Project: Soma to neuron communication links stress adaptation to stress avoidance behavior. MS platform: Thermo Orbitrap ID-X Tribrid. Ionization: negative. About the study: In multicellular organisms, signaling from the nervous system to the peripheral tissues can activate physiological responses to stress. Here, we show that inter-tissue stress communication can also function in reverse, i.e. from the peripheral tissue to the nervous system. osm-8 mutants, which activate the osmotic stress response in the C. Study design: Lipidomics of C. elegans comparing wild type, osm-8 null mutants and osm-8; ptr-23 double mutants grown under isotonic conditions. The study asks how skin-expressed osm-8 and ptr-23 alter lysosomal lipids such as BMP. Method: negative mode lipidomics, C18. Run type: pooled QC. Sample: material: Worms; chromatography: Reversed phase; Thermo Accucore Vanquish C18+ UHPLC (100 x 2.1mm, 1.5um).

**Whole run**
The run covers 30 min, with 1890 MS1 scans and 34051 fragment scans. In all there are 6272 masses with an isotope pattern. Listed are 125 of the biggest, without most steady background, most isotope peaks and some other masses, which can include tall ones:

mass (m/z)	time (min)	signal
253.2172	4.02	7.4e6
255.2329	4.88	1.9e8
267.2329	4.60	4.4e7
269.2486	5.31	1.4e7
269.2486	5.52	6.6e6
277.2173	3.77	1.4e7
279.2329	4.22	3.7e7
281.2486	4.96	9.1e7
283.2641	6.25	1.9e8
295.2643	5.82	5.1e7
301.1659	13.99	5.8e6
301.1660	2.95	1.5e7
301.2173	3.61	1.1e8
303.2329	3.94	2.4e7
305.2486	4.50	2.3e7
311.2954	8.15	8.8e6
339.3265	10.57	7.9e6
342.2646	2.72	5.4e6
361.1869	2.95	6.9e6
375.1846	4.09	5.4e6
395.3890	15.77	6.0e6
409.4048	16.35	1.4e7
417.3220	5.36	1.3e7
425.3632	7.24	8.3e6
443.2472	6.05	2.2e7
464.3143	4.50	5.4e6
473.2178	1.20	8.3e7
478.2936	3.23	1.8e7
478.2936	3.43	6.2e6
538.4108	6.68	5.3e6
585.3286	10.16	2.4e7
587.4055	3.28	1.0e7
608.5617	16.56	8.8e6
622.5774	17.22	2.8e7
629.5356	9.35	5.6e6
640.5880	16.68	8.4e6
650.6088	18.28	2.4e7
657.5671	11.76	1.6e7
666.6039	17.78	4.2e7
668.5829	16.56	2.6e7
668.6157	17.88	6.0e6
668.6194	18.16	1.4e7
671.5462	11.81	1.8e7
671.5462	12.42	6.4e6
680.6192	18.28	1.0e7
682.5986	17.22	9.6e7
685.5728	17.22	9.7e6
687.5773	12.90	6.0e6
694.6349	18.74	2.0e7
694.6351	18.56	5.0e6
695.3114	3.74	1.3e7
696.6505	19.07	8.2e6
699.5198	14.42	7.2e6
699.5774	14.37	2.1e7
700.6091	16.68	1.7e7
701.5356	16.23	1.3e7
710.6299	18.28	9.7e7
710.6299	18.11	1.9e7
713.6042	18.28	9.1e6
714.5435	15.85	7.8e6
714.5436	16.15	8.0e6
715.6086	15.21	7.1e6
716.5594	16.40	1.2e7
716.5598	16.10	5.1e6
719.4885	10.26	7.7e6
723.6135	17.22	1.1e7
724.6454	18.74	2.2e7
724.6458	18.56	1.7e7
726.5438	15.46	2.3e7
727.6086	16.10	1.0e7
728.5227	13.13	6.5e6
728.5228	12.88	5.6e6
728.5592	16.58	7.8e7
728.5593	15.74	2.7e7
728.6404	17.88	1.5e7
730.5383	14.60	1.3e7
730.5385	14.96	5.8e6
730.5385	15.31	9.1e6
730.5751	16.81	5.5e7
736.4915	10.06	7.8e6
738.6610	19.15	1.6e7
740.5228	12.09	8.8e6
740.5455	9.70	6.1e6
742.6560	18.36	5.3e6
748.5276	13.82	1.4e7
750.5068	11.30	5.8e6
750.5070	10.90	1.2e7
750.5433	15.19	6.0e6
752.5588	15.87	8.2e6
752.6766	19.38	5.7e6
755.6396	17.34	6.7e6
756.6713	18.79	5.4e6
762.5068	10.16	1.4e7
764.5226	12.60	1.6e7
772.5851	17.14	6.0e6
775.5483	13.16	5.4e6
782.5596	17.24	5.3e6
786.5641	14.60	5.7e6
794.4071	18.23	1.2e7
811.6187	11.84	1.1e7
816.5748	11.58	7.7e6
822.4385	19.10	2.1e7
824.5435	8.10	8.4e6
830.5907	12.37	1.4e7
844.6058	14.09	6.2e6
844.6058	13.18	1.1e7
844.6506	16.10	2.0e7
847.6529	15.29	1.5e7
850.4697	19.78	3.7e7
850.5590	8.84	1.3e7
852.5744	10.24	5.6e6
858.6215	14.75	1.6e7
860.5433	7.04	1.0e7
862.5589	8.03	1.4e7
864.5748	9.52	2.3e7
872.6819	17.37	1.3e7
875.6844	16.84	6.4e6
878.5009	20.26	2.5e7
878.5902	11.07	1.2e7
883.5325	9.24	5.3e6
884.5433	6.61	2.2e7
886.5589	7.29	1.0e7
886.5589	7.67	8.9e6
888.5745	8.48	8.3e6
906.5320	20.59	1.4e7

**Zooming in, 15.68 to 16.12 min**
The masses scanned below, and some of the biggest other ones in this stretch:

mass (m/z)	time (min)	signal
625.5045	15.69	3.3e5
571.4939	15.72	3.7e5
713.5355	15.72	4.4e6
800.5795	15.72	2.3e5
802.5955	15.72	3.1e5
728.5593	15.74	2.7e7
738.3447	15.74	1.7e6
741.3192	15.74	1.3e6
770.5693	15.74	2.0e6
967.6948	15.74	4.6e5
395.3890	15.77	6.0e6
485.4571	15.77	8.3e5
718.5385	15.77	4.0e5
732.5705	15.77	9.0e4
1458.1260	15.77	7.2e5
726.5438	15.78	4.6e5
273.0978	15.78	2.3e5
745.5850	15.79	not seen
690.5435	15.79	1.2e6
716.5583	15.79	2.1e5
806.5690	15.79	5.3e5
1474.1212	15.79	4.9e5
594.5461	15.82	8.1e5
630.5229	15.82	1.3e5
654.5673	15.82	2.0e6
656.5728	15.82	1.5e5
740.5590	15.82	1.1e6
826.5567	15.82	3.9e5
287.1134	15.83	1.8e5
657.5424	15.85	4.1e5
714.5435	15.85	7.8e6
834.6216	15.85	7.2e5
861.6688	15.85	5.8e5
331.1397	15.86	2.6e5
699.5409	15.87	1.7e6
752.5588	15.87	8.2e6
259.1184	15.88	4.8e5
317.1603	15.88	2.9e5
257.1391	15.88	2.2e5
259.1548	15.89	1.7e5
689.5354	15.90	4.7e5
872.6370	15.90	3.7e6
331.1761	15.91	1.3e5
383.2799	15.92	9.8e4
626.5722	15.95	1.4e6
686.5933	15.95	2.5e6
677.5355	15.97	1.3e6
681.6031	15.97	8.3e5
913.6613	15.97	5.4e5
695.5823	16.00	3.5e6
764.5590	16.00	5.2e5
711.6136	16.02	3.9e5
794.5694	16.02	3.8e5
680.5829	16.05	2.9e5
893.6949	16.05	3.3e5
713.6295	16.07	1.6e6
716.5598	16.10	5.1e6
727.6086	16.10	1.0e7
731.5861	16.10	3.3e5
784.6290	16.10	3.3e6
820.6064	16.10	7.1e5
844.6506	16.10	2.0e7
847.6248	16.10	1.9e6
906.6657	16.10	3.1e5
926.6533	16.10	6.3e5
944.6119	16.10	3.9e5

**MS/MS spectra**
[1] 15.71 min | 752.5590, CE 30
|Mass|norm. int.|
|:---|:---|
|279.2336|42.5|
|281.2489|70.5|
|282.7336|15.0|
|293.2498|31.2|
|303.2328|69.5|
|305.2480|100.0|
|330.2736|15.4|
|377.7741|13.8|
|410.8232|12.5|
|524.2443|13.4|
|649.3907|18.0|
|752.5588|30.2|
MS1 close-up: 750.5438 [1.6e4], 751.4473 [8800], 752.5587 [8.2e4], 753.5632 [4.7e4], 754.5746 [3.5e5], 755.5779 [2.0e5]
Ion C43H79NO7P-, likely [M-H]- of C43H80NO7P; structure open. Likely class: Glycerophospholipids.
Peak assignments: 279.2336 C18H31O2-; 281.2489 C18H33O2-; 303.2328 C20H31O2-; 305.2480 C20H33O2-; 752.5588 C43H79NO7P- (precursor)

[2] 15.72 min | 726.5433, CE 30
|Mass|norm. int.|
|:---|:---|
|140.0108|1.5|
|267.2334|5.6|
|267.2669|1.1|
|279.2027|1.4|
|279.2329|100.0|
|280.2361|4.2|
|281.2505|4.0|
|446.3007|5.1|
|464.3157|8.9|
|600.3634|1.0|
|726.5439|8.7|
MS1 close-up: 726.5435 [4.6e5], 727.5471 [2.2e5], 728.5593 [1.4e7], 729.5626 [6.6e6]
Ion C41H77NO7P-, likely [M-H]- of C41H78NO7P; structure open. Likely class: Glycerophospholipids.
Peak assignments: 267.2334 C17H31O2-; 279.2329 C18H31O2-; 464.3157 C23H47NO6P-; 726.5439 C41H77NO7P- (precursor)

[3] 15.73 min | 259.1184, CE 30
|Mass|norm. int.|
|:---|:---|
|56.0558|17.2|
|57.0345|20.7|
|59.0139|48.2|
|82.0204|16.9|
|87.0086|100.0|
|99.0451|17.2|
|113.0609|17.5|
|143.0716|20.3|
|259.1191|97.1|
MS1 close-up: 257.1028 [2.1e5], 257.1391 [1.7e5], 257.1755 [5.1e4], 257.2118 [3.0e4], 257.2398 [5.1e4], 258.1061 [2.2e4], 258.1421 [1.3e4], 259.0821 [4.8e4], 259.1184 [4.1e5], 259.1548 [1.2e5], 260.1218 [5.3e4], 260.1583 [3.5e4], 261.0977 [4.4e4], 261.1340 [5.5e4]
Ion formula C12H19O6-; adduct and structure open.
Peak assignments: 57.0345 C3H5O-; 59.0139 C2H3O2-; 87.0086 C3H3O3- loss of C9H16O3; 99.0451 C5H7O2- loss of C7H12O4; 113.0609 C6H9O2- loss of C6H10O4; 143.0716 C7H11O3- loss of C5H8O3; 259.1191 C12H19O6- (precursor)

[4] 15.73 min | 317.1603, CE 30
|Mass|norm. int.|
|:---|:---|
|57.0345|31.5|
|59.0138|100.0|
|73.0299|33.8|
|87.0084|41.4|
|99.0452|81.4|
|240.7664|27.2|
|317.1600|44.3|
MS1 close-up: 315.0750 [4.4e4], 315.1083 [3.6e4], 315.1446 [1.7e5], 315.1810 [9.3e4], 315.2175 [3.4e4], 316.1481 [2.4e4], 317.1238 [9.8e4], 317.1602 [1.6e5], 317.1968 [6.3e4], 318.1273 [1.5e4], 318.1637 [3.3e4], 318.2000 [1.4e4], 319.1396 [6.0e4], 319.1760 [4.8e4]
Ion formula C15H25O7-; adduct and structure open.
Peak assignments: 57.0345 C3H5O-; 59.0138 C2H3O2-; 73.0299 C3H5O2-; 87.0084 C3H3O3-; 99.0452 C5H7O2-; 317.1600 C15H25O7- (precursor)

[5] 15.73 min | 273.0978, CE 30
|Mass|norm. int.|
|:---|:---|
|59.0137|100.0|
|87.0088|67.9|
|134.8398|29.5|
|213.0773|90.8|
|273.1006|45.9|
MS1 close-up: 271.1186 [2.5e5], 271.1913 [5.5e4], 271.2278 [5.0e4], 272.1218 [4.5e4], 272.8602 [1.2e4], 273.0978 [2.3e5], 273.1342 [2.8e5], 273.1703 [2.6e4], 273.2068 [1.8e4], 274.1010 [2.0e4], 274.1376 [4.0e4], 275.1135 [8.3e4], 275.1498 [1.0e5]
Ion formula C12H17O7-; adduct and structure open.
Peak assignments: 59.0137 C2H3O2-; 87.0088 C3H3O3- loss of C9H14O4; 213.0773 C10H13O5- loss of C2H4O2; 273.1006 C12H17O7- (precursor)

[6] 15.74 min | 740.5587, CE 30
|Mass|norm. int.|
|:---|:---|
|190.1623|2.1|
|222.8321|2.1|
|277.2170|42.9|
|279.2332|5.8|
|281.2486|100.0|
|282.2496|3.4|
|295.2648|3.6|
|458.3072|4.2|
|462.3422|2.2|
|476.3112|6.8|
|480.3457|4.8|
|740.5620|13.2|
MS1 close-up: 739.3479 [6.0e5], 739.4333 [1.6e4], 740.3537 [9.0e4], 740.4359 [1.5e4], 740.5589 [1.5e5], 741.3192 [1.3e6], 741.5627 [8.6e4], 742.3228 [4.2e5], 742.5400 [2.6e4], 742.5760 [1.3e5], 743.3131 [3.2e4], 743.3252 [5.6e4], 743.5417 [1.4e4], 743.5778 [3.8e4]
Best ion formula, uncertain: C42H79NO7P-.
Peak assignments: 277.2170 C18H29O2-; 279.2332 C18H31O2-; 281.2486 C18H33O2-; 480.3457 C24H51NO6P-; 740.5620 C42H79NO7P- (precursor)

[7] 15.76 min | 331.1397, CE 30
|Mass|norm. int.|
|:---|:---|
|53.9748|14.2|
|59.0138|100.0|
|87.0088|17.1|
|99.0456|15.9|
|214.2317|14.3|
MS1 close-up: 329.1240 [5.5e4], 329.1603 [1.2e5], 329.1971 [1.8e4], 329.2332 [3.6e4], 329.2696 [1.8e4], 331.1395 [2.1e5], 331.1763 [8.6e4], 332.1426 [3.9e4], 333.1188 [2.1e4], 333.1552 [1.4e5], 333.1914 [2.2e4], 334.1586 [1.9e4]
Ion formula C15H23O8-; adduct and structure open.
Peak assignments: 59.0138 C2H3O2-; 87.0088 C3H3O3-; 99.0456 C5H7O2-

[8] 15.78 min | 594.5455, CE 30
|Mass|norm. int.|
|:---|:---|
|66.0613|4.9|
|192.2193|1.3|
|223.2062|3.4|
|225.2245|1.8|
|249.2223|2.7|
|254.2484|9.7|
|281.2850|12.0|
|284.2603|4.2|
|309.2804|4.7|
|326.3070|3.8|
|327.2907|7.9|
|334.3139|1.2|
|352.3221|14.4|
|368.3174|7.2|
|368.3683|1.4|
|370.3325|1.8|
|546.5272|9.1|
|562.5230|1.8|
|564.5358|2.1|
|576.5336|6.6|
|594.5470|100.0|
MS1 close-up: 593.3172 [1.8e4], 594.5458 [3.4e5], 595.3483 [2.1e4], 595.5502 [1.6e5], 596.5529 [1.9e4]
Ion formula C37H72NO4-; adduct and structure open.
Peak assignments: 223.2062 C15H27O-; 249.2223 C17H29O-; 254.2484 C16H32NO-; 281.2850 C19H37O-; 284.2603 C17H34NO2-; 309.2804 C20H37O2-; 326.3070 C20H40NO2-; 327.2907 C20H39O3-; 352.3221 C22H42NO2-; 368.3174 C22H42NO3-; 370.3325 C22H44NO3-; 564.5358 C36H70NO3- loss of CH2O; 594.5470 C37H72NO4- (precursor)

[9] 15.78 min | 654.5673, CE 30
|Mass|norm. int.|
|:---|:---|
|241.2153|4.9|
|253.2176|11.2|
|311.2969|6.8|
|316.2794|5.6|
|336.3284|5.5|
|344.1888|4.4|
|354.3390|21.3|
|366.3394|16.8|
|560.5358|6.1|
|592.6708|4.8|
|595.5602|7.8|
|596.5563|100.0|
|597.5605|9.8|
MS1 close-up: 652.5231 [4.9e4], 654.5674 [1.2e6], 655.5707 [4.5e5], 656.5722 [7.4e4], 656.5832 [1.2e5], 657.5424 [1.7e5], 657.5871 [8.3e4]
Likely inorganic or metal-containing ion.

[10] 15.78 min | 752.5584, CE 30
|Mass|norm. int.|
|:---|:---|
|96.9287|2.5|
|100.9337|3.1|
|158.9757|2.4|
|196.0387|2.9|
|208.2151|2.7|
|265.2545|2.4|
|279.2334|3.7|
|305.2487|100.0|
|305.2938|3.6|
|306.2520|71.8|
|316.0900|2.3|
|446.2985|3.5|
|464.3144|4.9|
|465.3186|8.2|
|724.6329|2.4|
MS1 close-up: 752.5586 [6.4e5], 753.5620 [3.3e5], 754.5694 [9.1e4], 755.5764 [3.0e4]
Ion C43H79NO7P-, likely [M-H]- of C43H80NO7P; structure open. Likely class: Glycerophospholipids.
Peak assignments: 305.2487 C20H33O2-; 464.3144 C23H47NO6P-

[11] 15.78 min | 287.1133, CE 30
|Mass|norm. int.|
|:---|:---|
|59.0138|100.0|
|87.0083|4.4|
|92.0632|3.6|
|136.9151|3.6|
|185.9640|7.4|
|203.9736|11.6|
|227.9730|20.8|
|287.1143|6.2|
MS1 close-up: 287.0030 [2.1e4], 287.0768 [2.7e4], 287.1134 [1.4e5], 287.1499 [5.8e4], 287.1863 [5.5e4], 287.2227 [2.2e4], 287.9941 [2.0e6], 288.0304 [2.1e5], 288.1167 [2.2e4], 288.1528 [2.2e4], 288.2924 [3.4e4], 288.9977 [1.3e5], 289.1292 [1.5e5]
Best ion formula, uncertain: C13H19O7-. The spectrum may be mixed.
Peak assignments: 59.0138 C2H3O2-; 87.0083 C3H3O3-; 287.1143 C13H19O7- (precursor)

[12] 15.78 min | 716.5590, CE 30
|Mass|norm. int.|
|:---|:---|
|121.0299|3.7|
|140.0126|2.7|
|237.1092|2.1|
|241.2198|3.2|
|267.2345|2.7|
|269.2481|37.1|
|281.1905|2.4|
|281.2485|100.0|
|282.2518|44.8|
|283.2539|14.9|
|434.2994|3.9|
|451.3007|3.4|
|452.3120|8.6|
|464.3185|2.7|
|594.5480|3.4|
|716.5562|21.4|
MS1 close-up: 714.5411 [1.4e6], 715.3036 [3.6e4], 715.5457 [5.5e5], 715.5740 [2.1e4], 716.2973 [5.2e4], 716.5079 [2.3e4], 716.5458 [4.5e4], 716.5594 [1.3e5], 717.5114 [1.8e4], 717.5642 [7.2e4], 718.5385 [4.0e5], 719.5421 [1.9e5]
Ion C40H79NO7P-, likely [M-H]- of C40H80NO7P; structure open. Likely class: Glycerophospholipids.
Peak assignments: 269.2481 C17H33O2-; 281.2485 C18H33O2-; 716.5562 C40H79NO7P- (precursor)

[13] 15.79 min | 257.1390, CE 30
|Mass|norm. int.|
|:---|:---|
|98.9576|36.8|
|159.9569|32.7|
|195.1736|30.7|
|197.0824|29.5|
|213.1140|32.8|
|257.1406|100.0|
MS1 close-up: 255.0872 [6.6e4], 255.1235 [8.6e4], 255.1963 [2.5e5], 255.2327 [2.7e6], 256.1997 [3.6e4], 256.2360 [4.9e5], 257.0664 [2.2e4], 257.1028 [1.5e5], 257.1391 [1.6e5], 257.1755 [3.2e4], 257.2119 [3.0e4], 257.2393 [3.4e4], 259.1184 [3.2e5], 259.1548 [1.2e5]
Best ion formula, uncertain: C13H21O5-. The spectrum may be mixed.

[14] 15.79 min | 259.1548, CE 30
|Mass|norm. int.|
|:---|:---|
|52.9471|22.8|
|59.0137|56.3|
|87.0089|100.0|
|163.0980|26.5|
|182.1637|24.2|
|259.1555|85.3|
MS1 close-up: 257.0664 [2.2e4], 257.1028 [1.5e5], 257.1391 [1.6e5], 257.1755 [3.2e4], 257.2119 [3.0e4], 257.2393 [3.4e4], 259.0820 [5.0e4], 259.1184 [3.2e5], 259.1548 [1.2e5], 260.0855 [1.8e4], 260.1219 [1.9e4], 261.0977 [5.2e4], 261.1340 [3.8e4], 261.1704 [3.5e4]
Ion C13H23O5-, likely [M-H]- of C13H24O5; structure open. The spectrum may be mixed.
Peak assignments: 59.0137 C2H3O2-; 87.0089 C3H3O3- loss of C10H20O2; 163.0980 C7H15O4- loss of C6H8O; 259.1555 C13H23O5- (precursor)

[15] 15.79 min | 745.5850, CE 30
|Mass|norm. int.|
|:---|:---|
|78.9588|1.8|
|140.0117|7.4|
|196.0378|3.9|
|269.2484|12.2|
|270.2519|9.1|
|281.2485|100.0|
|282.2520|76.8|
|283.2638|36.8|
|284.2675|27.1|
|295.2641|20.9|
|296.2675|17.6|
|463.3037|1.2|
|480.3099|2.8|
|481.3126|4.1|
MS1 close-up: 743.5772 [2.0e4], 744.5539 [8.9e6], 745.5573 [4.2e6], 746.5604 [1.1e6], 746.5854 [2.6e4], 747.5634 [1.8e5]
Probably PE-Cer 39:1;O3, C41H83N2O7P, as [M-H]-. A better scan would help confirm this.
Peak assignments: 140.0117 C2H7NO4P-; 269.2484 C17H33O2-; 281.2485 C18H33O2-; 283.2638 C18H35O2-; 295.2641 C19H35O2-

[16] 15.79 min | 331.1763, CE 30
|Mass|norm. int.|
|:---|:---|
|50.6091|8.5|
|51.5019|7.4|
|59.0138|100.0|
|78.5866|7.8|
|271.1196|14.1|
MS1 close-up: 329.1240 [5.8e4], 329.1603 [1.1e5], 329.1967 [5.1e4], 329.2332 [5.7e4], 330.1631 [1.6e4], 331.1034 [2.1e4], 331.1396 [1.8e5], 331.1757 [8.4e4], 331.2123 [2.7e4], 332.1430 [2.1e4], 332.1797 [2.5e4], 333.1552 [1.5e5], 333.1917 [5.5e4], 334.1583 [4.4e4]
Ion formula C16H27O7-; adduct and structure open. A better scan would help confirm this. The spectrum may be mixed.
Peak assignments: 59.0138 C2H3O2-

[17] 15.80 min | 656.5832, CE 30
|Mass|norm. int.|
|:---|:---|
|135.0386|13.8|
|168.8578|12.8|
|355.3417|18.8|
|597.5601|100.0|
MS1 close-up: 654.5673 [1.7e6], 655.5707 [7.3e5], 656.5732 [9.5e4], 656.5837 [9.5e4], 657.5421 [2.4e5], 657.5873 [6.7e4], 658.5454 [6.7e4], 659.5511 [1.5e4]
Likely inorganic or metal-containing ion. The spectrum may be mixed.

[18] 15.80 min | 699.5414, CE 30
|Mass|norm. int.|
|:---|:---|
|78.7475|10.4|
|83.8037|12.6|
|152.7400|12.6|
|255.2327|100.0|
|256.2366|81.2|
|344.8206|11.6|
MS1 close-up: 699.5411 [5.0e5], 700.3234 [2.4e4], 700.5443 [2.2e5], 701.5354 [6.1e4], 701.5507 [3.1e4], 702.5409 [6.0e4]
Best ion formula, uncertain: C40H75O9-. A better scan would help confirm this. Much of the strong signal is not assigned to this ion.

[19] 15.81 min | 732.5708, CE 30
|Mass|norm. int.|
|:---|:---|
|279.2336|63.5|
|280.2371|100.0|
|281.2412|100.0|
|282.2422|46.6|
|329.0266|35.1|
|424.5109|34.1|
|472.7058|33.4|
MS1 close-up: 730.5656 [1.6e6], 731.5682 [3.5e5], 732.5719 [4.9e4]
Best ion formula, uncertain: C44H79NO5P-. Another ion of the same compound would help confirm this.

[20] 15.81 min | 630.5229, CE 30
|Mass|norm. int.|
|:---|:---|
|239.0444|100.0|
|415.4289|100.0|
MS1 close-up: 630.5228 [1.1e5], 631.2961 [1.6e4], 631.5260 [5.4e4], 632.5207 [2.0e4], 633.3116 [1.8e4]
Elutes with scan 8, and together they fit one molecule, C37H73NO4, as [M-H]- there and [M+Cl]- here. That would make the ion C37H73ClNO4-.

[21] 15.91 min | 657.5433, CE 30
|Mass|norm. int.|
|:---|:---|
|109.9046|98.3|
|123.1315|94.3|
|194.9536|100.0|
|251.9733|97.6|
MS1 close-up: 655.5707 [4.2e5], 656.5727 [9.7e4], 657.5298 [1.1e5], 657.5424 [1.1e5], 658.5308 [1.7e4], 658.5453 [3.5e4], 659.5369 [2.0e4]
Elutes with scan 8, and together they fit one molecule, C37H73NO4, as [M-H]- there and [M+NO3]- here. Without that clue: Likely inorganic or metal-containing ion.

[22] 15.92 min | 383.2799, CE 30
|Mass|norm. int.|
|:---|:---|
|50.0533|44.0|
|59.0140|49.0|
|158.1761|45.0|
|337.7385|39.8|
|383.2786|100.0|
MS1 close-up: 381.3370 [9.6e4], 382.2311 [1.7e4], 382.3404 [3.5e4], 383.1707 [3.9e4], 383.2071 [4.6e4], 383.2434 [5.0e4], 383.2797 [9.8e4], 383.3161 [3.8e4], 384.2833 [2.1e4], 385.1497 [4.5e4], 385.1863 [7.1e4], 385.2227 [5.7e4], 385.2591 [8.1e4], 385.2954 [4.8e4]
Best ion formula, uncertain: C22H39O5-. The spectrum may be mixed.

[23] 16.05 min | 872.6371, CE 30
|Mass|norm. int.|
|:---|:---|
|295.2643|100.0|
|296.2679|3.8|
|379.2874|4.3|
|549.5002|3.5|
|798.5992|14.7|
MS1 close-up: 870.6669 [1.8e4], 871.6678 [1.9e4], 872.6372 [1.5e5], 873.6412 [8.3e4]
[M+CH3COO]- of PC 19:1_19:1, C46H88NO8P (rule-based lipid annotation).
Peak assignments: 295.2643 C19H35O2-; 798.5992 C45H85NO8P- loss of C3H6O2

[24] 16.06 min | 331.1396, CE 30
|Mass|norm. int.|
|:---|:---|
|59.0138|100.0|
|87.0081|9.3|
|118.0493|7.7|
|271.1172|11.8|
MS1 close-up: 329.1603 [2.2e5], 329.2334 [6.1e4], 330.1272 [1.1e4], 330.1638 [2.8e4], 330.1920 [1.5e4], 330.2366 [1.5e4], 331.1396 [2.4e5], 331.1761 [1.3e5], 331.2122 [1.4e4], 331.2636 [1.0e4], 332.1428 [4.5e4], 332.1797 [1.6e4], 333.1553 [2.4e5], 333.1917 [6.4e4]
Ion formula C15H23O8-; adduct and structure open.
Peak assignments: 59.0138 C2H3O2-; 87.0081 C3H3O3-

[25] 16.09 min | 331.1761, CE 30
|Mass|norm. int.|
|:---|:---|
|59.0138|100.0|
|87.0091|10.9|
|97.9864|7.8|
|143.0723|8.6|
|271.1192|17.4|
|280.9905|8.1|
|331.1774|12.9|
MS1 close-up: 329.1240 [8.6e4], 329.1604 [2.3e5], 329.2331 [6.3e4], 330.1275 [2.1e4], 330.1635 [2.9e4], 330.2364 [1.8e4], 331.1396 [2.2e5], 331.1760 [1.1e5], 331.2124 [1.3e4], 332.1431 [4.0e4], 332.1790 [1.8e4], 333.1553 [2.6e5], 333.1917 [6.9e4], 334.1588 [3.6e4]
Ion formula C16H27O7-; adduct and structure open.
Peak assignments: 59.0138 C2H3O2-; 87.0091 C3H3O3-; 143.0723 C7H11O3- loss of C9H16O4; 271.1192 C13H19O6- loss of C3H8O; 331.1774 C16H27O7- (precursor)

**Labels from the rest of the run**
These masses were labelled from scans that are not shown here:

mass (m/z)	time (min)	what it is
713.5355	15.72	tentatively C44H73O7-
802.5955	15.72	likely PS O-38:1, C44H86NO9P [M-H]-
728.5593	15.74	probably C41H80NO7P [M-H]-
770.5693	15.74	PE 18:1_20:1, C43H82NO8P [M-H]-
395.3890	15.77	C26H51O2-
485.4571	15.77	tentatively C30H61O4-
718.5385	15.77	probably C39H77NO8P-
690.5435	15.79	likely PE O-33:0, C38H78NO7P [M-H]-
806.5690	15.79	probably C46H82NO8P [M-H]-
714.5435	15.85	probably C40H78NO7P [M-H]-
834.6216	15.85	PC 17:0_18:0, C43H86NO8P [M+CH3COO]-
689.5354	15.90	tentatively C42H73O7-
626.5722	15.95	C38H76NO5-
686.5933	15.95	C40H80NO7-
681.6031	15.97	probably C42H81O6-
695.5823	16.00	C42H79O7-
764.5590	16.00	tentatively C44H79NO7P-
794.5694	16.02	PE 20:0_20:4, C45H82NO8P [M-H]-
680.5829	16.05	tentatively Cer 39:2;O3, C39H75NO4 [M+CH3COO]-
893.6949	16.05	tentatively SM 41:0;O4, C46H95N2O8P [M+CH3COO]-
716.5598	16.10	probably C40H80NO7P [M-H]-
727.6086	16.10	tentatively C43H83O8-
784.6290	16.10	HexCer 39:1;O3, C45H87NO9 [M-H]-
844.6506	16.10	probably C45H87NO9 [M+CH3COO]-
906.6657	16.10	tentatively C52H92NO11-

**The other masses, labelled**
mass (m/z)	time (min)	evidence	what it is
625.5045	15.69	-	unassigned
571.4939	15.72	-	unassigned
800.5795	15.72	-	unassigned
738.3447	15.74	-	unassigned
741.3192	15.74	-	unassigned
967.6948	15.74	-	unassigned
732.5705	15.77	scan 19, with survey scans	probably an isotope peak of 728.5593, and not the ion that its scan alone suggests
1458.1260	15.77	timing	probably [2M-H]- of the molecule that gives 728.5593 (C41H80NO7P)
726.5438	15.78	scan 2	probably C41H78NO7P [M-H]-
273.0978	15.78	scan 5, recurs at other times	C12H17O7- (perhaps background, or a peak's tail)
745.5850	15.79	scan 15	likely PE-Cer 39:1;O3, C41H83N2O7P [M-H]- (not in the survey scan, so doubtful)
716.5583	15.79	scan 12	probably C40H80NO7P [M-H]-
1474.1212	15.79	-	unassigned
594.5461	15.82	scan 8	C37H72NO4-, which with 630.5229 and 657.5424 fits [M-H]- of C37H73NO4
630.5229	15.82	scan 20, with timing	probably [M+Cl]- of the molecule that gives 594.5461 (C37H73NO4)
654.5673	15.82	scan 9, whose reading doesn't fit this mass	unassigned
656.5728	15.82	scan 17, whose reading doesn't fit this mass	unassigned
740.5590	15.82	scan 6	tentatively C42H79NO7P-
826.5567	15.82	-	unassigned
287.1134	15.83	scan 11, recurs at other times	tentatively C13H19O7- (the spectrum may be mixed) (perhaps background, or a peak's tail)
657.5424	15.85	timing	probably [M+NO3]- of the molecule that gives 594.5461 (C37H73NO4)
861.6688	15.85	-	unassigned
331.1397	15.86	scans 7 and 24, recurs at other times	C15H23O8- (perhaps background, or a peak's tail)
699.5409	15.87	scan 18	tentatively C40H75O9- (the spectrum may be mixed)
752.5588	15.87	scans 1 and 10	probably C43H80NO7P [M-H]-
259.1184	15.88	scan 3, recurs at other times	C12H19O6- (perhaps background, or a peak's tail)
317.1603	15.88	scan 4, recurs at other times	C15H25O7- (perhaps background, or a peak's tail)
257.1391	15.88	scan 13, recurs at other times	tentatively C13H21O5- (the spectrum may be mixed) (perhaps background, or a peak's tail)
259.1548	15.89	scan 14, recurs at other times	probably C13H24O5 [M-H]- (the spectrum may be mixed) (perhaps background, or a peak's tail)
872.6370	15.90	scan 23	PC 19:1_19:1, C46H88NO8P [M+CH3COO]-
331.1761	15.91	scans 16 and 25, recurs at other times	probably C16H27O7- (the spectrum may be mixed) (perhaps background, or a peak's tail)
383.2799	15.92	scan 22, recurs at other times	tentatively C22H39O5- (the spectrum may be mixed) (perhaps background, or a peak's tail)
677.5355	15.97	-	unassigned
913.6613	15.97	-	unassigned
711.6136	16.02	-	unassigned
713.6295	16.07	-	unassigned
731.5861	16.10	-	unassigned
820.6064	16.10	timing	probably [M+Cl]- of the molecule that gives 784.6290 (HexCer 39:1;O3)
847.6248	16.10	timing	probably [M+NO3]- of the molecule that gives 784.6290 (HexCer 39:1;O3)
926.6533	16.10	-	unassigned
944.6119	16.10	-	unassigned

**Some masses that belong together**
- At 15.74 min, 2 masses probably come from one molecule, C41H80NO7P: 728.5593 [M-H]- and 1458.1260 [2M-H]-.
- At 15.82 min, 3 masses probably come from one molecule, C37H73NO4: 594.5461 [M-H]-, 630.5229 [M+Cl]- and 657.5424 [M+NO3]-.
- At 16.10 min, 3 masses probably come from one molecule, HexCer 39:1;O3 (C45H87NO9): 784.6290 [M-H]-, 820.6064 [M+Cl]- and 847.6248 [M+NO3]-.